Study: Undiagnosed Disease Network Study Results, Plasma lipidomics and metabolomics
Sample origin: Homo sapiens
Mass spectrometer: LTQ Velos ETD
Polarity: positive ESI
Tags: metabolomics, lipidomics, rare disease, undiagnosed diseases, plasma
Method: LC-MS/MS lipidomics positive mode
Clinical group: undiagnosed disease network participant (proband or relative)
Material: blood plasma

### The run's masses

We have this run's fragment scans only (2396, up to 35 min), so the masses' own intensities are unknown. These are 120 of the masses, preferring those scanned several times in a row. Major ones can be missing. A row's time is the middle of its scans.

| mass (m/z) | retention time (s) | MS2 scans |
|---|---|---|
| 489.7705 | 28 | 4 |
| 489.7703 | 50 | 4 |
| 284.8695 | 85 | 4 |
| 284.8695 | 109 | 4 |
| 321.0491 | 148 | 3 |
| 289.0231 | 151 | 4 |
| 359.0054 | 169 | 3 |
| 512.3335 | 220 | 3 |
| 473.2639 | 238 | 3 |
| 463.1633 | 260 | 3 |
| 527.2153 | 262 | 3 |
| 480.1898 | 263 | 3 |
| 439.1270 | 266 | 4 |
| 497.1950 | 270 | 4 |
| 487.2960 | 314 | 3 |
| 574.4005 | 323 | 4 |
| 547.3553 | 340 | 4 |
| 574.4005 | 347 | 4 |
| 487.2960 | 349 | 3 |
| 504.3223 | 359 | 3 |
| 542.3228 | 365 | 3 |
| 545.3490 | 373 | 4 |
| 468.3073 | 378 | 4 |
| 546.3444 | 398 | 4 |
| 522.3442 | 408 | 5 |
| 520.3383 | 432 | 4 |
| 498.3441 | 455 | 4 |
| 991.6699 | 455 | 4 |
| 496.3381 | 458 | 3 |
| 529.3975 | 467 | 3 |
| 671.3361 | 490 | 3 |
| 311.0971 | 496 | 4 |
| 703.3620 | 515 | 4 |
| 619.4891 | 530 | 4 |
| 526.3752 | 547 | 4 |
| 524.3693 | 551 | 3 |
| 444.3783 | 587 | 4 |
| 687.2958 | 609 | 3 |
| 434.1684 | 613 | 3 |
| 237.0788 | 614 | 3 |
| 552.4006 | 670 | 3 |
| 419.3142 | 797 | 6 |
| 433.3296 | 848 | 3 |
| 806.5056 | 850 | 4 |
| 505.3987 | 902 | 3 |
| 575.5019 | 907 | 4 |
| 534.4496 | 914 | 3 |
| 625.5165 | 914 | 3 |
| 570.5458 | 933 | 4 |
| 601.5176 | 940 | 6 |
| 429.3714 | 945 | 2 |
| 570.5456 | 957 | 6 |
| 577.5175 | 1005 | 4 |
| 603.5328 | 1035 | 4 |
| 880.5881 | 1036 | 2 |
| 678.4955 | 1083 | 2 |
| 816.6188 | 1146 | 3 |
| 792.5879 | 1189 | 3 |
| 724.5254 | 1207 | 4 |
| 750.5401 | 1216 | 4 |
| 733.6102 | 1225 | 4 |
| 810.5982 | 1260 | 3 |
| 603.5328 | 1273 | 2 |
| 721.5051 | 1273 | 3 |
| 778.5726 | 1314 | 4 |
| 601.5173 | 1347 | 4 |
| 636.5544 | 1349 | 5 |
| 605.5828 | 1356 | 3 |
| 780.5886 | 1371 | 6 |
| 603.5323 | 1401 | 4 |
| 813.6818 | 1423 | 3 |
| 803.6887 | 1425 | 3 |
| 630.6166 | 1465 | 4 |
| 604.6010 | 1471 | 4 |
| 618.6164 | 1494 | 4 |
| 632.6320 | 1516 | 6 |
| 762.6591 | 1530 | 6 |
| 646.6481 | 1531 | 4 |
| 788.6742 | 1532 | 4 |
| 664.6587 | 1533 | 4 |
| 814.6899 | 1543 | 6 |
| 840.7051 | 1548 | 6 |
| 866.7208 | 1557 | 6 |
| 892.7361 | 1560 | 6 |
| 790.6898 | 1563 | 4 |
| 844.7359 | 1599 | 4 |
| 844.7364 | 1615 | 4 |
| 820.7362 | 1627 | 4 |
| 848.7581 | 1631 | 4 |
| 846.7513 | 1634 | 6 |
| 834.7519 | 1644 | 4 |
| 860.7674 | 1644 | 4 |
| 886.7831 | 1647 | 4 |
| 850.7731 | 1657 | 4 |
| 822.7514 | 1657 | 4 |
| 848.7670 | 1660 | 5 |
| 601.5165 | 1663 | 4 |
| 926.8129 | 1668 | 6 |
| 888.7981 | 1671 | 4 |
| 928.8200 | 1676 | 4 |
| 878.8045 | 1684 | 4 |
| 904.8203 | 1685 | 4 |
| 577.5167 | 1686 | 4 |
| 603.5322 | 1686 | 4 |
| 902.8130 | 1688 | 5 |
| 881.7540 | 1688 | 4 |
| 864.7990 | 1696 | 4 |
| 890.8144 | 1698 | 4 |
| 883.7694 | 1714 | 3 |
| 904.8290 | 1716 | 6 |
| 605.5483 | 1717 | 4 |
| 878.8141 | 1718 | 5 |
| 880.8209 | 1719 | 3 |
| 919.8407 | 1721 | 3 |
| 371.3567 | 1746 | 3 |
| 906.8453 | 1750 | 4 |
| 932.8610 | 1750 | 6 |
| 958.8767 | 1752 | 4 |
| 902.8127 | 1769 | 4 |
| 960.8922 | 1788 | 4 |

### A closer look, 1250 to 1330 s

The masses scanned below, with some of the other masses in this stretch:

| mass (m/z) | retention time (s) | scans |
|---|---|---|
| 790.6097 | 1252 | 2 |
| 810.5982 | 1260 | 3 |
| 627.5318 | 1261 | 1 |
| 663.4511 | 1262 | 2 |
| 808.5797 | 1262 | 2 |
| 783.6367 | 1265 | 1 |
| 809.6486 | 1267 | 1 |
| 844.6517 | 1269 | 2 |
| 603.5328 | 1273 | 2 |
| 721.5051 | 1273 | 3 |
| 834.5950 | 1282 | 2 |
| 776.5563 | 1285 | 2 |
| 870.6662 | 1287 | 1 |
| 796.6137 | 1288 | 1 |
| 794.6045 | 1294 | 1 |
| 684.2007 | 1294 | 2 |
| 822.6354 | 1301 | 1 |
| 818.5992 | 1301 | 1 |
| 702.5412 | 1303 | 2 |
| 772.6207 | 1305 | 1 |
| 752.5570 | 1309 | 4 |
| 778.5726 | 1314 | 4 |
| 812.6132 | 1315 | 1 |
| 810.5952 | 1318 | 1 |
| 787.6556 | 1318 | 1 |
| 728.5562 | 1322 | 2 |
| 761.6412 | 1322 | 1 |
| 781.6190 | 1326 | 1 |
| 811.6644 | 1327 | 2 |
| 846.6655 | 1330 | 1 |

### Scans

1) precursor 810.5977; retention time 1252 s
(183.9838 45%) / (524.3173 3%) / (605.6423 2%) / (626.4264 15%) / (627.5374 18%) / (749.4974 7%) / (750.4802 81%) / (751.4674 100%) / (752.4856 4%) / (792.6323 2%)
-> Best ion formula, uncertain: C46H85NO8P+. A better scan would help confirm this. Some main peaks are unassigned, so the spectrum may be mixed.

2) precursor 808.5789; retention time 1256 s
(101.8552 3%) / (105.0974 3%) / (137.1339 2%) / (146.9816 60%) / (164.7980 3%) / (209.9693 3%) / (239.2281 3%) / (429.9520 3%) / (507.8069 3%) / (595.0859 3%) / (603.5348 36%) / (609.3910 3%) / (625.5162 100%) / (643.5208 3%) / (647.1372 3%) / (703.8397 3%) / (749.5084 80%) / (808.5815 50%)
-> Best ion formula, uncertain: C44H84NNaO8P+. Confidence 0.64.
Fragment ions:
146.9816 = C2H5NaO4P+
603.5348 = C39H71O4+
749.5084 = C41H75NaO8P+ (loss of C3H9N)
808.5815 = precursor

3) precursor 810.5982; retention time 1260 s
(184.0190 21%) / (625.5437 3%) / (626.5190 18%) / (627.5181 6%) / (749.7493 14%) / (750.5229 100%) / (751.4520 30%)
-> Best ion formula, uncertain: C46H85NO8P+. A better scan would help confirm this.

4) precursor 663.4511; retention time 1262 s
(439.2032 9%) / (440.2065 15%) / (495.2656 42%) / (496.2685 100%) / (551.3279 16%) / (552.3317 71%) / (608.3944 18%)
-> [M+H]+ of C42H63O4P, probably Tris(2,4-di-tert-butylphenyl)phosphate, CC(C)(C)c1ccc(OP(=O)(Oc2ccc(C(C)(C)C)cc2C(C)(C)C)Oc2ccc(C(C)(C)C)cc2C(C)(C)C)c(C(C)(C)C)c1.

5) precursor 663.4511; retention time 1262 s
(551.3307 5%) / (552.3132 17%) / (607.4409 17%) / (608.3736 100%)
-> Ion formula C42H64O4P+; adduct and structure open. A better scan would help confirm this. Some main peaks are unassigned, so the spectrum may be mixed.

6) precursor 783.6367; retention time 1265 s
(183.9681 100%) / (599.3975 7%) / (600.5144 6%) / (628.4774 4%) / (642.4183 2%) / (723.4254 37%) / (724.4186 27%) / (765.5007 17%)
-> Best ion formula, uncertain: C45H88N2O6P+. A better scan would help confirm this.

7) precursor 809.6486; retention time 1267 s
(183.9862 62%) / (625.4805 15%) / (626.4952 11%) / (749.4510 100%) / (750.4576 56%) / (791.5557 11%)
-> Best ion formula, uncertain: C47H90N2O6P+. A better scan would help confirm this. Some main peaks are unassigned, so the spectrum may be mixed.

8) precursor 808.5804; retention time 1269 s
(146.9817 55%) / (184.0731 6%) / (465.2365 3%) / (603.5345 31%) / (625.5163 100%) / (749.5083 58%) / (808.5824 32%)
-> Best ion formula, uncertain: C44H84NNaO8P+. Confidence 0.64.
Fragment ions:
146.9817 = C2H5NaO4P+
603.5345 = C39H71O4+
749.5083 = C41H75NaO8P+ (loss of C3H9N)
808.5824 = precursor

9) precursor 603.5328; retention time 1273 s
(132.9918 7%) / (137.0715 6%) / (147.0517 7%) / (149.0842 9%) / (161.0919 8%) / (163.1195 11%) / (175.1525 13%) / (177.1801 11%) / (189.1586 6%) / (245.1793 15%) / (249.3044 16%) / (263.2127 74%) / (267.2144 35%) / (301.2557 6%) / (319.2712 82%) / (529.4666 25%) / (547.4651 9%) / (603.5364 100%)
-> Best ion formula, uncertain: C39H71O4+. A better scan would help confirm this. Some main peaks are unassigned, so the spectrum may be mixed.

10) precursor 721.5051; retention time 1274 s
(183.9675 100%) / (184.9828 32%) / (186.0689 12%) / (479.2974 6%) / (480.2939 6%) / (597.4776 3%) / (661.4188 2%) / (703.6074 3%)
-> Best ion formula, uncertain: C38H73O12+. A better scan would help confirm this. Some main peaks are unassigned, so the spectrum may be mixed.

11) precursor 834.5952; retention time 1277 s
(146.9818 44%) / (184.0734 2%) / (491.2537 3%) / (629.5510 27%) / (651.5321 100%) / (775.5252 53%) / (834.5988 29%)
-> Best ion formula, uncertain: C46H86NNaO8P+. Confidence 0.59.
Fragment ions:
146.9818 = C2H5NaO4P+
629.5510 = C41H73O4+
775.5252 = C43H77NaO8P+ (loss of C3H9N)
834.5988 = precursor

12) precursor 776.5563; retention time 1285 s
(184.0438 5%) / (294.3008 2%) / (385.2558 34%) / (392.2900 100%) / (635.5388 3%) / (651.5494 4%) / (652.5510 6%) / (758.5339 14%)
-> Best ion formula, uncertain: C45H79NO7P+.

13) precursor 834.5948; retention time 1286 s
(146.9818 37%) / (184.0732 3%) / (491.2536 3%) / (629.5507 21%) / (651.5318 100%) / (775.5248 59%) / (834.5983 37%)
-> Best ion formula, uncertain: C46H86NNaO8P+. Confidence 0.59. Class: Glycerophospholipids.
Fragment ions:
146.9818 = C2H5NaO4P+
629.5507 = C41H73O4+
775.5248 = C43H77NaO8P+ (loss of C3H9N)
834.5983 = precursor

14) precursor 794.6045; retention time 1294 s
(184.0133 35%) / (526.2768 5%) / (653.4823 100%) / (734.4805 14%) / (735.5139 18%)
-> Best ion formula, uncertain: C46H85NO7P+. A better scan would help confirm this.

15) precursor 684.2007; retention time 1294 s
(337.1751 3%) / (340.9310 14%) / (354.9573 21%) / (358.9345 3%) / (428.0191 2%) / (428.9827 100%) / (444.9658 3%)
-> Likely siloxane background ion. A better scan would help confirm this. Confidence 0.93.

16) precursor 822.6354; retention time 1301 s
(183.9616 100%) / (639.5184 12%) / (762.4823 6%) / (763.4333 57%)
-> Best ion formula, uncertain: C48H89NO7P+. A better scan would help confirm this. Some main peaks are unassigned, so the spectrum may be mixed.

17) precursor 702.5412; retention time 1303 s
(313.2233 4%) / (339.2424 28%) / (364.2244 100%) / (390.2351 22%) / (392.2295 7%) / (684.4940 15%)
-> Ion formula C39H77NO7P+; adduct and structure open. A better scan would help confirm this. Confidence 0.95.
Fragment ions:
364.2244 = C17H35NO5P+

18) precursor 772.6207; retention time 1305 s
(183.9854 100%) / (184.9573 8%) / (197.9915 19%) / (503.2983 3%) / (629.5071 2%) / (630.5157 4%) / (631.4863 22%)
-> Best ion formula, uncertain: C44H87NO7P+. A better scan would help confirm this. Some main peaks are unassigned, so the spectrum may be mixed.

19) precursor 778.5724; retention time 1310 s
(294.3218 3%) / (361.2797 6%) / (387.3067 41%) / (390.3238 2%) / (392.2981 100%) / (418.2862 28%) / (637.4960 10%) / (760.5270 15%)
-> Ion formula C45H81NO7P+; adduct and structure open. A better scan would help confirm this.

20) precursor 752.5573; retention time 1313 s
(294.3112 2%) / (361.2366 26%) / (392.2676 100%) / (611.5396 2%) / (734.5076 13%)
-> Best ion formula, uncertain: C43H79NO7P+. Confidence 0.65.
Fragment ions:
361.2366 = C22H33O4+

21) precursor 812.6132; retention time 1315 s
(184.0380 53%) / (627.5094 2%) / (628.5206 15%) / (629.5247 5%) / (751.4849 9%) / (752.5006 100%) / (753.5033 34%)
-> Ion formula C46H87NO8P+; adduct and structure open. A better scan would help confirm this. Some main peaks are unassigned, so the spectrum may be mixed.

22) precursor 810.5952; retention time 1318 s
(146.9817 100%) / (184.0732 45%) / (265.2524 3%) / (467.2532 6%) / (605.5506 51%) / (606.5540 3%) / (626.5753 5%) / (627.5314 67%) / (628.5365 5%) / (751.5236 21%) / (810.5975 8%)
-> Ion formula C44H86NNaO8P+; adduct and structure open. A better scan would help confirm this. Confidence 0.92.
Fragment ions:
146.9817 = C2H5NaO4P+
467.2532 = C23H41NaO6P+
605.5506 = C39H73O4+
627.5314 = C39H72NaO4+
751.5236 = C41H77NaO8P+ (loss of C3H9N)
810.5975 = precursor

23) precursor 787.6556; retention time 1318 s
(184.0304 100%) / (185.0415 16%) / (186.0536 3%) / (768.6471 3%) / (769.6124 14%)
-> Best ion formula, uncertain: C45H90N2O6P+. What was isolated is the M+2 isotope of that ion. Confidence 0.70.

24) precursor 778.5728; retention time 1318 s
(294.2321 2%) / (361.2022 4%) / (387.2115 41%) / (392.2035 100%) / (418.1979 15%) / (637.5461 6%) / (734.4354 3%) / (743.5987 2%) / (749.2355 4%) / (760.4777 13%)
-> Ion formula C45H81NO7P+; adduct and structure open. A better scan would help confirm this.

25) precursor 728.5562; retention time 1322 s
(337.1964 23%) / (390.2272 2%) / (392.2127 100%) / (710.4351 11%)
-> Best ion formula, uncertain: C41H79NO7P+.

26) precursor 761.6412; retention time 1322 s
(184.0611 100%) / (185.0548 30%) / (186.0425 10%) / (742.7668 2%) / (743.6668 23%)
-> Best ion formula, uncertain: C43H88N2O6P+. What was isolated is the M+2 isotope of that ion.

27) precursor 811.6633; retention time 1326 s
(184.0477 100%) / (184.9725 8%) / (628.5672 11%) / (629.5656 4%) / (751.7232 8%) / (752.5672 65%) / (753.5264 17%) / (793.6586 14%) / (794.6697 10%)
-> Best ion formula, uncertain: C47H92N2O6P+. A better scan would help confirm this.

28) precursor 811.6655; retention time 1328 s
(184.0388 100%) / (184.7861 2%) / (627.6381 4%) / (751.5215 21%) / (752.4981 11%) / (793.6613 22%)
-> Best ion formula, uncertain: C45H93N2NaO6P+. A better scan would help confirm this.

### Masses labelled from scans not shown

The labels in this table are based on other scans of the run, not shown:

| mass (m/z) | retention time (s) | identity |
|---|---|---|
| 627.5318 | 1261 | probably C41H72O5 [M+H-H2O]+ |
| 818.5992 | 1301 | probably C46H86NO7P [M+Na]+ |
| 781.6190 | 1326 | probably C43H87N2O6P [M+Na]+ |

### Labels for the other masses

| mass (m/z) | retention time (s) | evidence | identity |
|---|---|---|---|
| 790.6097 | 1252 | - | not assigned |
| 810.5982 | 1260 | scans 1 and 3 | tentatively C46H85NO8P+ (the spectrum may be mixed) |
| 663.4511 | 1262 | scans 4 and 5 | likely Tris(2,4-di-tert-butylphenyl)phosphate, C42H63O4P [M+H]+, usually a lab contaminant |
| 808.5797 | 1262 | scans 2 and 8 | tentatively C44H84NNaO8P+ |
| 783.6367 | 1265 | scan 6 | tentatively C45H88N2O6P+ |
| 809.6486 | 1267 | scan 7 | tentatively C47H90N2O6P+ (the spectrum may be mixed) |
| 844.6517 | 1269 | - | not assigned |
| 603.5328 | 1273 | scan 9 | tentatively C39H71O4+ (the spectrum may be mixed) |
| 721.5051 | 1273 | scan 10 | tentatively C38H73O12+ (the spectrum may be mixed) |
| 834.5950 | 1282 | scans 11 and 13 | tentatively C46H86NNaO8P+ |
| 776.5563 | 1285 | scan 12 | tentatively C45H79NO7P+ |
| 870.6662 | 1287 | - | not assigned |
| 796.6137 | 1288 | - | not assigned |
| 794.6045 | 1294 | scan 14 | tentatively C46H85NO7P+ |
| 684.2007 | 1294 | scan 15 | probably a siloxane background ion |
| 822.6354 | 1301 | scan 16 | tentatively C48H89NO7P+ (the spectrum may be mixed) |
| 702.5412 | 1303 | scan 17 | probably C39H77NO7P+ |
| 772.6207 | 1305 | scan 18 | tentatively C44H87NO7P+ (the spectrum may be mixed) |
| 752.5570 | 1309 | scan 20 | tentatively C43H79NO7P+ |
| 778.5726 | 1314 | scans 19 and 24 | probably C45H81NO7P+ |
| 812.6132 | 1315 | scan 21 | probably C46H87NO8P+ (the spectrum may be mixed) |
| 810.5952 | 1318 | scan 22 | probably C44H86NNaO8P+ |
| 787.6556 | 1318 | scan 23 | perhaps an isotope peak of C45H90N2O6P+ |
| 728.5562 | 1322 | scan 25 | tentatively C41H79NO7P+ |
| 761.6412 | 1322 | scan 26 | perhaps an isotope peak of C43H88N2O6P+ |
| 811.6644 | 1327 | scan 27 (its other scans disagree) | tentatively C47H92N2O6P+ |
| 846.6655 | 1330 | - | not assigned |